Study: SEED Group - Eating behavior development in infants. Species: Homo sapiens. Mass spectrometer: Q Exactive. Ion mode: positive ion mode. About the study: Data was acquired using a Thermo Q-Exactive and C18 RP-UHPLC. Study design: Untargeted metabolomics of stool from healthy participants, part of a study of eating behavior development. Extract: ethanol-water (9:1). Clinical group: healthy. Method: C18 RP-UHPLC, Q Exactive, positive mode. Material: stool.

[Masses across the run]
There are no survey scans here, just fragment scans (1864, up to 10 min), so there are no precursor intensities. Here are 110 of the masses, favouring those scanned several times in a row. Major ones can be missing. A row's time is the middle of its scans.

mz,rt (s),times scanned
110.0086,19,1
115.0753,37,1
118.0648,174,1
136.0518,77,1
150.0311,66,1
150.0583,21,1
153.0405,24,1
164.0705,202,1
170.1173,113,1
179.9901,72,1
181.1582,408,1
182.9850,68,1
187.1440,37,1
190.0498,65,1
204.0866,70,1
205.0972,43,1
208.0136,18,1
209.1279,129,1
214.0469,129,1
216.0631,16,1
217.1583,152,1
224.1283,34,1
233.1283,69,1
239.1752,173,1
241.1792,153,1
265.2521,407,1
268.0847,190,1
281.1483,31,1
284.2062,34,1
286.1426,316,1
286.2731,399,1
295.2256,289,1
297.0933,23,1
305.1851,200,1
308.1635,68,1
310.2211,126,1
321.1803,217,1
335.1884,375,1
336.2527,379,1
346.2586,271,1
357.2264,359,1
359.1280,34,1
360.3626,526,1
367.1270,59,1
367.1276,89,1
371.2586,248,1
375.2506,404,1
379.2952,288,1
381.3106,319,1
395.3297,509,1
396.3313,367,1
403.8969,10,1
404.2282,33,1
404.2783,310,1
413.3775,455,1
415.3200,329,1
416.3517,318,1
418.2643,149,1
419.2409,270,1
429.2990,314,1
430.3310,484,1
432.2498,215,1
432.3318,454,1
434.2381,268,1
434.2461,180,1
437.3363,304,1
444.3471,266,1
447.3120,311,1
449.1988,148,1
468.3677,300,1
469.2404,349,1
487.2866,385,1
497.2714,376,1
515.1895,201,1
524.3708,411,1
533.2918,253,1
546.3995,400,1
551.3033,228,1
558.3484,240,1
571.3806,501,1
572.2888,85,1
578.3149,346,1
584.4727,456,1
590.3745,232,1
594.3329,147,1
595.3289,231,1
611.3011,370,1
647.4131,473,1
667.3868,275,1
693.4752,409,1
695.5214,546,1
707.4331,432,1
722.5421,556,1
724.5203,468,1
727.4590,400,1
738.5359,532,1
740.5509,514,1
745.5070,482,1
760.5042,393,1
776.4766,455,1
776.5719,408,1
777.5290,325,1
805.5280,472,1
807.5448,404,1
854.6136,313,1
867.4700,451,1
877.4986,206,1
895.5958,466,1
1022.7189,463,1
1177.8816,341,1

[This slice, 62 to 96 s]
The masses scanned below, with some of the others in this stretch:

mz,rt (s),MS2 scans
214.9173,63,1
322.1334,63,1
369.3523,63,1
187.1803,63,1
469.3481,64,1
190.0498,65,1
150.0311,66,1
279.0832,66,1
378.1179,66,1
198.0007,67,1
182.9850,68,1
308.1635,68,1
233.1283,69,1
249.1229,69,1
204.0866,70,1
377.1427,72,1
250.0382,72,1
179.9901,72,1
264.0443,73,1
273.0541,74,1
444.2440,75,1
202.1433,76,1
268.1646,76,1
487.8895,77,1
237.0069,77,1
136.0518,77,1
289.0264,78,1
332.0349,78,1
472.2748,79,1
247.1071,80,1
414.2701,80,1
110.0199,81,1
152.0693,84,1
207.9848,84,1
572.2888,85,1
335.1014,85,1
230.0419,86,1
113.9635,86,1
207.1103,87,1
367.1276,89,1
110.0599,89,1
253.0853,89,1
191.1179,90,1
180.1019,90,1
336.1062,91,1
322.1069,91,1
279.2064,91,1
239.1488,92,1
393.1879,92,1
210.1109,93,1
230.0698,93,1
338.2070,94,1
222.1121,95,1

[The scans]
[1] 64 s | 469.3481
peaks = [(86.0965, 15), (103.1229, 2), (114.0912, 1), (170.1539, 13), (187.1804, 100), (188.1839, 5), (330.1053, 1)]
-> By mass alone: 170.1539 C10H20NO+, 86.0965 C5H12N+. Often a marker: 86.0965 (leucine or isoleucine immonium); isomers are possible. Tentative formulas, best first: C22H49N2O8+ 0.09.

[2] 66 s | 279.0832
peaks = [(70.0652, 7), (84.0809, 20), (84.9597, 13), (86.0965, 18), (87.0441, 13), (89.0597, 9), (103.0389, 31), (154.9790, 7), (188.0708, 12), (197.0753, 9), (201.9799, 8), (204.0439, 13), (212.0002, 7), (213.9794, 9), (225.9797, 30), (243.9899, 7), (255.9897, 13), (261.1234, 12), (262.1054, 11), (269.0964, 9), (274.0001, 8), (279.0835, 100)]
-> By mass alone: 103.0389 C4H7O3+, 89.0597 C4H9O2+, 87.0441 C4H7O2+, 70.0652 C4H8N+. Often a marker: 89.0597 (polyethylene glycol unit), 70.0652 (proline immonium); isomers are possible.

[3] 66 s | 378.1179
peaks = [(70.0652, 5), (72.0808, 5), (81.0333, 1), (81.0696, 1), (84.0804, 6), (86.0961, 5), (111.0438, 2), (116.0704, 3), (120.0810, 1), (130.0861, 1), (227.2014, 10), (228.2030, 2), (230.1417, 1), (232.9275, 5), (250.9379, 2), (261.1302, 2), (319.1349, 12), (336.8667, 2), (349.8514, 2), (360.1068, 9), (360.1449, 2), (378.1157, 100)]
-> Losses from the precursor: H2O to 360.1068. By mass alone: 130.0861 C6H12NO2+, 120.0810 C8H10N+, 116.0704 C5H10NO2+, 86.0961 C5H12N+, 84.0804 C5H10N+, 81.0696 C6H9+, 72.0808 C4H10N+, 70.0652 C4H8N+. Often a marker: 86.0961 (leucine or isoleucine immonium), 84.0804 (lysine or pipecolate immonium), 70.0652 (proline immonium); isomers are possible.

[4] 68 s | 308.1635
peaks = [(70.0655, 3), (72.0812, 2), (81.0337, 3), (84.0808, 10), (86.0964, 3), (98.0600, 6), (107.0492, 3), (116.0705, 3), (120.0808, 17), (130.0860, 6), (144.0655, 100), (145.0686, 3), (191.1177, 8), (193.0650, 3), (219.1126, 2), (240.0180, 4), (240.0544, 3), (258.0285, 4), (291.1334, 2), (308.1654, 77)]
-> Tentative formulas, best first: C12H26N3O4S+ 0.69. If right, neutral C12H25N3O4S, [M+H]+. If C12H26N3O4S+: fragment formulas: 191.1177 C11H15N2O+, 144.0655 C6H10NO3+, 130.0860 C6H12NO2+, 120.0808 C8H10N+, 98.0600 C5H8NO+, 84.0808 C5H10N+.

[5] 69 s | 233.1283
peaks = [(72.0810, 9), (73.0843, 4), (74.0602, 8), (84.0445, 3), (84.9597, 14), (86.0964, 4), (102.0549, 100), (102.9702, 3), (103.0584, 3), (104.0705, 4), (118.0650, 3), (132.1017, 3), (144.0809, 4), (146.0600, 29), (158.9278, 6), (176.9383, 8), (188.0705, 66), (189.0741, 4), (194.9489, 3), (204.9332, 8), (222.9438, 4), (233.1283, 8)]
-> Likely 2-(dimethylamino)-3-(1H-indol-3-yl)propanoic acid, CN(C)C(Cc1c[nH]c2ccccc12)C(=O)O (C13H16N2O2, [M+H]+). Estimated probability 0.76. Likely class: Indoles and derivatives.
Fragment ions:
  72.0810 C4H10N+
  74.0602 C3H8NO+
  86.0964 C5H12N+
  102.0549 C4H8NO2+ (piece *C(C(=O)O)N(C)C)
  144.0809 C10H10N+ (C3H7NO2 lost)
  146.0600 C9H8NO+ (C4H9NO lost)
  188.0705 C11H10NO2+ (C2H7N lost)
  233.1283 precursor
Chance of each structure for C13H16N2O2 [M+H]+:
  2-(dimethylamino)-3-(1H-indol-3-yl)propanoic acid, CN(C)C(Cc1c[nH]c2ccccc12)C(=O)O 76%
  none of these 24%

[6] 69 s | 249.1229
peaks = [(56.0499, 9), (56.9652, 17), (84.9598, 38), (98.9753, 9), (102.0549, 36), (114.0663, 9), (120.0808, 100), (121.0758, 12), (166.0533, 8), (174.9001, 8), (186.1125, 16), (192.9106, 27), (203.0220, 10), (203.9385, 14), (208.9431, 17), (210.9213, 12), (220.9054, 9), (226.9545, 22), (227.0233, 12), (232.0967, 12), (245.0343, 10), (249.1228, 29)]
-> Ion C13H17N2O3+, likely [M+H]+ of C13H16N2O3; structure open.

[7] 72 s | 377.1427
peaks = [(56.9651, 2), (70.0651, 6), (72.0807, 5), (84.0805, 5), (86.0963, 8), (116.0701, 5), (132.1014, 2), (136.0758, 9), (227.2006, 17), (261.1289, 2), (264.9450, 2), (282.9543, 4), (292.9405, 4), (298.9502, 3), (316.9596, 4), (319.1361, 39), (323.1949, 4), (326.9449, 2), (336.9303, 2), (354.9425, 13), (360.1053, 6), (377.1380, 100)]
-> By mass alone: 136.0758 C8H10NO+, 116.0701 C5H10NO2+, 86.0963 C5H12N+, 84.0805 C5H10N+, 72.0807 C4H10N+, 70.0651 C4H8N+. Often a marker: 136.0758 (tyrosine immonium), 86.0963 (leucine or isoleucine immonium), 70.0651 (proline immonium); isomers are possible.

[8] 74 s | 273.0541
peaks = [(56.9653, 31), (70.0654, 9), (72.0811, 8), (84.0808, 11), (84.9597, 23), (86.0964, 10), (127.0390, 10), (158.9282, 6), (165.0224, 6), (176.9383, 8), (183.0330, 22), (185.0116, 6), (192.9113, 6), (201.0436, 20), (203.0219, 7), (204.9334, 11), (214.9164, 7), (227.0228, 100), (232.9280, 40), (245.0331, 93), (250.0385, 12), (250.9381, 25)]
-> By mass alone: 127.0390 C6H7O3+, 84.0808 C5H10N+, 72.0811 C4H10N+, 70.0654 C4H8N+.

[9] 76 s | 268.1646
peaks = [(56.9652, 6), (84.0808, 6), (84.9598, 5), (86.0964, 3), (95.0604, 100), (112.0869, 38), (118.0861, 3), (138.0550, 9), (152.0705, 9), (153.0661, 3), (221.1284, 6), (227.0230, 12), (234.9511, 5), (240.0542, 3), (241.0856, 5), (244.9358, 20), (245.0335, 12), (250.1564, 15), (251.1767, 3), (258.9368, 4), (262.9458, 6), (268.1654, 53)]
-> Ion C13H22N3O3+, likely [M+H]+ of C13H21N3O3; structure open. A better scan would help confirm this. Estimated probability 0.78.
Fragment ions:
  84.0808 C5H10N+
  95.0604 C5H7N2+
  112.0869 C5H10N3+
  138.0550 C7H8NO2+
  152.0705 C8H10NO2+
  221.1284 C12H17N2O2+ (CH5NO lost)
  268.1654 precursor

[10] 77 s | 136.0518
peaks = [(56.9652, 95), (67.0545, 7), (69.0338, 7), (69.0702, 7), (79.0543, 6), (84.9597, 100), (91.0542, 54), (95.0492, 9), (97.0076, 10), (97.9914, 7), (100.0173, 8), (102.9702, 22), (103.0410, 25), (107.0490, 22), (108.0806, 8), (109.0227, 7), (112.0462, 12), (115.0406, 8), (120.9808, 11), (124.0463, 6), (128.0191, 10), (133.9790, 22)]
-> By mass alone: 95.0492 C6H7O+, 91.0542 C7H7+, 79.0543 C6H7+, 69.0702 C5H9+, 69.0338 C4H5O+, 67.0545 C5H7+. Often a marker: 91.0542 (benzyl or tropylium); isomers are possible.

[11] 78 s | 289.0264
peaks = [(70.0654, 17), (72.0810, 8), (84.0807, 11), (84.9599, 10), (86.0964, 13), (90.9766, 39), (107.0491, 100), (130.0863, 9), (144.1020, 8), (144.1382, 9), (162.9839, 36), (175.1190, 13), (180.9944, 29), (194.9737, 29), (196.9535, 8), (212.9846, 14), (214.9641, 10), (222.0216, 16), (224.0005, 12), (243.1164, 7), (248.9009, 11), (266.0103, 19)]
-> By mass alone: 107.0491 C7H7O+, 86.0964 C5H12N+, 84.0807 C5H10N+, 72.0810 C4H10N+, 70.0654 C4H8N+. Often a marker: 70.0654 (proline immonium); isomers are possible.

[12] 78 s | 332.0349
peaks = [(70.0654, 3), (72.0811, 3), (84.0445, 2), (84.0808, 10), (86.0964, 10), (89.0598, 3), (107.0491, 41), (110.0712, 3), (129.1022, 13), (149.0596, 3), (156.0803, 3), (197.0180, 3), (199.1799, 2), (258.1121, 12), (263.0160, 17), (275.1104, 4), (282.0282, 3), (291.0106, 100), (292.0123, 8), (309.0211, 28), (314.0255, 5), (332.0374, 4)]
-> By mass alone: 129.1022 C6H13N2O+, 107.0491 C7H7O+, 86.0964 C5H12N+, 84.0808 C5H10N+.

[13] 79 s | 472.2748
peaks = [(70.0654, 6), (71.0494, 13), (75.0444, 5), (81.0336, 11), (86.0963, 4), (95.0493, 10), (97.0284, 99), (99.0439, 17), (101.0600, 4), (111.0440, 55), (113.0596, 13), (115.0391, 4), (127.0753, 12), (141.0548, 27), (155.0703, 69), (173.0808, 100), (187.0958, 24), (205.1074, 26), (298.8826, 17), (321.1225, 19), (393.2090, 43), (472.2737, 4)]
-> Ion C20H42NO11+, likely [M+NH4]+ of C20H38O11; structure open. Estimated probability 0.95. Likely class: Organooxygen compounds.
Fragment ions:
  71.0494 C4H7O+
  75.0444 C3H7O2+
  81.0336 C5H5O+
  95.0493 C6H7O+
  97.0284 C5H5O2+
  99.0439 C5H7O2+
  111.0440 C6H7O2+
  113.0596 C6H9O2+
  115.0391 C5H7O3+
  127.0753 C7H11O2+
  141.0548 C7H9O3+
  155.0703 C8H11O3+
  173.0808 C8H13O4+
  187.0958 C9H15O4+
  205.1074 C9H17O5+
  472.2737 precursor
Chance of each structure for C20H38O11 [M+NH4]+:
  COCC1OC(OC2(COC)OC(COC)C(OC)C2OC)C(OC)C(OC)C1OC 9%
  Methyl cellulose, COCC1OC(OC2C(COC)OC(OC)C(OC)C2OC)C(OC)C(OC)C1OC 9%
  COCC1OC(OC2C(OC)OC(COC)C(OC)C2OC)C(OC)C(OC)C1OC 4%
  COCC1OC(OCC2OC(COC)(OC)C(OC)C2OC)C(OC)C(OC)C1OC 3%
  none of these 75%

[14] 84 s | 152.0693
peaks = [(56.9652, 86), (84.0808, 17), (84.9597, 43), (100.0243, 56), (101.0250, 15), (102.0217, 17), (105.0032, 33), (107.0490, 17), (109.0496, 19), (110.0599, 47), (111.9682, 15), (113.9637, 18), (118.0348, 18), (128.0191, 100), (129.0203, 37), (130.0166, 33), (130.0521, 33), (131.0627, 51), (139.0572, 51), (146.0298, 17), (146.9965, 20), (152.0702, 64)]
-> Ion C8H10NO2+, likely [M+H]+ of C8H9NO2; structure open. Some main peaks are unassigned, so the spectrum may be mixed.

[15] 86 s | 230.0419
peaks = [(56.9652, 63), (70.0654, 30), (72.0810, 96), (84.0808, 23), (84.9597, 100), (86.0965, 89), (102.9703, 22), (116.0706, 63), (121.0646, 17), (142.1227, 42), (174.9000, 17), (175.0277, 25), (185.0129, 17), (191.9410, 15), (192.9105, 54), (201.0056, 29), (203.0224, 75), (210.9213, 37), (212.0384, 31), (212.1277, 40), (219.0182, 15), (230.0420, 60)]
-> The ion is C10H9NNaO4+. This ion alone may not settle the call. Some main peaks are unassigned, so the spectrum may be mixed.

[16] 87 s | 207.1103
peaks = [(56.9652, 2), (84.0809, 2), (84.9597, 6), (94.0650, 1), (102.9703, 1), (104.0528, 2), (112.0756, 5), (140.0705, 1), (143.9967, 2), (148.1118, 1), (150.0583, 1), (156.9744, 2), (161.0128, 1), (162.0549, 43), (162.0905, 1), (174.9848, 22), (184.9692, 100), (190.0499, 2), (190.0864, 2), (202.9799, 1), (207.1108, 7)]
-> Tentative composition C9H16N2NaO2+. This ion alone may not settle the call. Some main peaks are unassigned, so the spectrum may be mixed.

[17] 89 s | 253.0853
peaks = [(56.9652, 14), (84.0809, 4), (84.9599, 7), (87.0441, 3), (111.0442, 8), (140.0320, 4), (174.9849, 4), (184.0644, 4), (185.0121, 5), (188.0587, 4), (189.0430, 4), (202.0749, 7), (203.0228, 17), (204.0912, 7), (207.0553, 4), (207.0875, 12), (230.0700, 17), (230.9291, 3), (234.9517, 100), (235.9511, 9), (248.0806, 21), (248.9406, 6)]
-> Probably not a sample metabolite as such: calcium adduct ion, CaC10H17N2O3+. Estimated probability 0.61.

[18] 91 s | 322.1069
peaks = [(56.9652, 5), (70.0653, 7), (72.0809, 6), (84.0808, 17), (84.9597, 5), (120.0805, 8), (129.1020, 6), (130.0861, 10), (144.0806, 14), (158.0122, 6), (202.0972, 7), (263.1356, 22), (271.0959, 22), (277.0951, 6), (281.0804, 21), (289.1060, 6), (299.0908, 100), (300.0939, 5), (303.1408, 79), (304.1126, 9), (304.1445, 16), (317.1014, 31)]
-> By mass alone: 144.0806 C10H10N+, 120.0805 C8H10N+, 84.0808 C5H10N+, 72.0809 C4H10N+, 70.0653 C4H8N+. Often a marker: 84.0808 (lysine or pipecolate immonium); isomers are possible.

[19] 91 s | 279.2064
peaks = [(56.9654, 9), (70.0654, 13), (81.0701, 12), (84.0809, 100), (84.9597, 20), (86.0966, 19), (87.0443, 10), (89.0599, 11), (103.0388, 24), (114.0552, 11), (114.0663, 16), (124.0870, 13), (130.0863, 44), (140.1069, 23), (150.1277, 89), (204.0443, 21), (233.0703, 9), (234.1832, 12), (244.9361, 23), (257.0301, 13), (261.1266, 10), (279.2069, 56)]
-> Tentative composition C16H27N2O2+. Estimated probability 0.78.
Fragment ions:
  70.0654 C4H8N+
  81.0701 C6H9+
  84.0809 C5H10N+
  86.0966 C5H12N+
  87.0443 C4H7O2+
  114.0552 C5H8NO2+
  130.0863 C6H12NO2+
  140.1069 C8H14NO+
  150.1277 C10H16N+
  279.2069 precursor

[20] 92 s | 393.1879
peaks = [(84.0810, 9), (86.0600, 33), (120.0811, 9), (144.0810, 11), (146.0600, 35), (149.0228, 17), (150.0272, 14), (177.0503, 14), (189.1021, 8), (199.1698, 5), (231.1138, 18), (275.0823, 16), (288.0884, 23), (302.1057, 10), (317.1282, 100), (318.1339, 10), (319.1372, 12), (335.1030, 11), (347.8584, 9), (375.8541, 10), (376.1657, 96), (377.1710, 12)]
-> By mass alone: 144.0810 C10H10N+, 120.0811 C8H10N+, 86.0600 C4H8NO+, 84.0810 C5H10N+.

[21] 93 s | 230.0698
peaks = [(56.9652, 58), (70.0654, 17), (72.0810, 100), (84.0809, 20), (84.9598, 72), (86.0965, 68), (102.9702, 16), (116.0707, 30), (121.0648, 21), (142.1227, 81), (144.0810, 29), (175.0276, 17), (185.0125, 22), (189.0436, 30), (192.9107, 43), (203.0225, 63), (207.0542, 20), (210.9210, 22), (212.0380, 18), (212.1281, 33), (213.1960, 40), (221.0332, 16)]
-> Losses from the precursor: C2H7N to 185.0125. By mass alone: 121.0648 C8H9O+, 116.0707 C5H10NO2+, 86.0965 C5H12N+, 84.0809 C5H10N+, 72.0810 C4H10N+, 70.0654 C4H8N+. Often a marker: 86.0965 (leucine or isoleucine immonium), 84.0809 (lysine or pipecolate immonium), 70.0654 (proline immonium); isomers are possible.

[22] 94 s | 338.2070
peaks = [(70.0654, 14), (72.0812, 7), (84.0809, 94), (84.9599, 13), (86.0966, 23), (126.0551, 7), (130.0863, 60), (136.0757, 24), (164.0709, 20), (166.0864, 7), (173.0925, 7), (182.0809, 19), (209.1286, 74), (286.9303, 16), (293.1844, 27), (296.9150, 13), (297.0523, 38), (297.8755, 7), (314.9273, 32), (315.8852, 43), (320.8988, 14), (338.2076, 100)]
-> Tentative composition C17H28N3O4+. Estimated probability 0.55.
Fragment ions:
  70.0654 C4H8N+
  72.0812 C4H10N+
  84.0809 C5H10N+
  86.0966 C5H12N+
  126.0551 C6H8NO2+
  130.0863 C6H12NO2+
  136.0757 C8H10NO+
  164.0709 C9H10NO2+
  166.0864 C9H12NO2+
  173.0925 C7H13N2O3+
  182.0809 C9H12NO3+
  209.1286 C11H17N2O2+
  293.1844 C16H25N2O3+ (CH3NO lost)
  338.2076 precursor

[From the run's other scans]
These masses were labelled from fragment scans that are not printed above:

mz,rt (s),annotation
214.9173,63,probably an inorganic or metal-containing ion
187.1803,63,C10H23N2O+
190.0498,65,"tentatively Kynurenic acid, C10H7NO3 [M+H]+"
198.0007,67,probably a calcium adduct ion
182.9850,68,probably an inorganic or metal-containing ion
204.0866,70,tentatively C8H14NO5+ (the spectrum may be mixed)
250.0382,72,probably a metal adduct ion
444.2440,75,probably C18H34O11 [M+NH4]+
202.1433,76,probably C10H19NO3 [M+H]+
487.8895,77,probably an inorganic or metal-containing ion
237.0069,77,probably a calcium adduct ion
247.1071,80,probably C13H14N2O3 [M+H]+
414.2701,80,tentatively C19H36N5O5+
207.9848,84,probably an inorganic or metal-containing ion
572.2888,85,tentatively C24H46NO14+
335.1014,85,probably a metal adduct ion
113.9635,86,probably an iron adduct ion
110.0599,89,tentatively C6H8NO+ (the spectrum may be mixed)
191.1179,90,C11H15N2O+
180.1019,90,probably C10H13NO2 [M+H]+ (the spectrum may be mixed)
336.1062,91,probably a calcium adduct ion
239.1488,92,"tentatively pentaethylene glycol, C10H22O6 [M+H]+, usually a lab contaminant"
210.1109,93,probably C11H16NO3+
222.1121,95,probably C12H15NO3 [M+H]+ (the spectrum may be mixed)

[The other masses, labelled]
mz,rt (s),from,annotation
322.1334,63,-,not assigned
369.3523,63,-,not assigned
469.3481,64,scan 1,not assigned
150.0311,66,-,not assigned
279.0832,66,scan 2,not assigned
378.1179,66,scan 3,not assigned
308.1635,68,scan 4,not assigned
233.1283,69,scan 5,"likely 2-(dimethylamino)-3-(1H-indol-3-yl)propanoic acid, C13H16N2O2 [M+H]+"
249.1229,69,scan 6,probably C13H16N2O3 [M+H]+
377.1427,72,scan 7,not assigned
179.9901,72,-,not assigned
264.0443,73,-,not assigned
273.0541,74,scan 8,not assigned
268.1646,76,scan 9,probably C13H21N3O3 [M+H]+
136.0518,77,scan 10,not assigned
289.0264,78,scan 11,not assigned
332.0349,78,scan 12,not assigned
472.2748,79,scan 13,probably C20H38O11 [M+NH4]+
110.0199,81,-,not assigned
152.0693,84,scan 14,probably C8H9NO2 [M+H]+ (the spectrum may be mixed)
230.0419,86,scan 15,probably C10H9NNaO4+ (the spectrum may be mixed)
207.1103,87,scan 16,tentatively C9H16N2NaO2+ (the spectrum may be mixed)
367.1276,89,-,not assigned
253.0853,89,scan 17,probably a calcium adduct ion
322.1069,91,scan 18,not assigned
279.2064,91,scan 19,tentatively C16H27N2O2+
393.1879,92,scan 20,not assigned
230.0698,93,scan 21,not assigned
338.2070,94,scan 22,tentatively C17H28N3O4+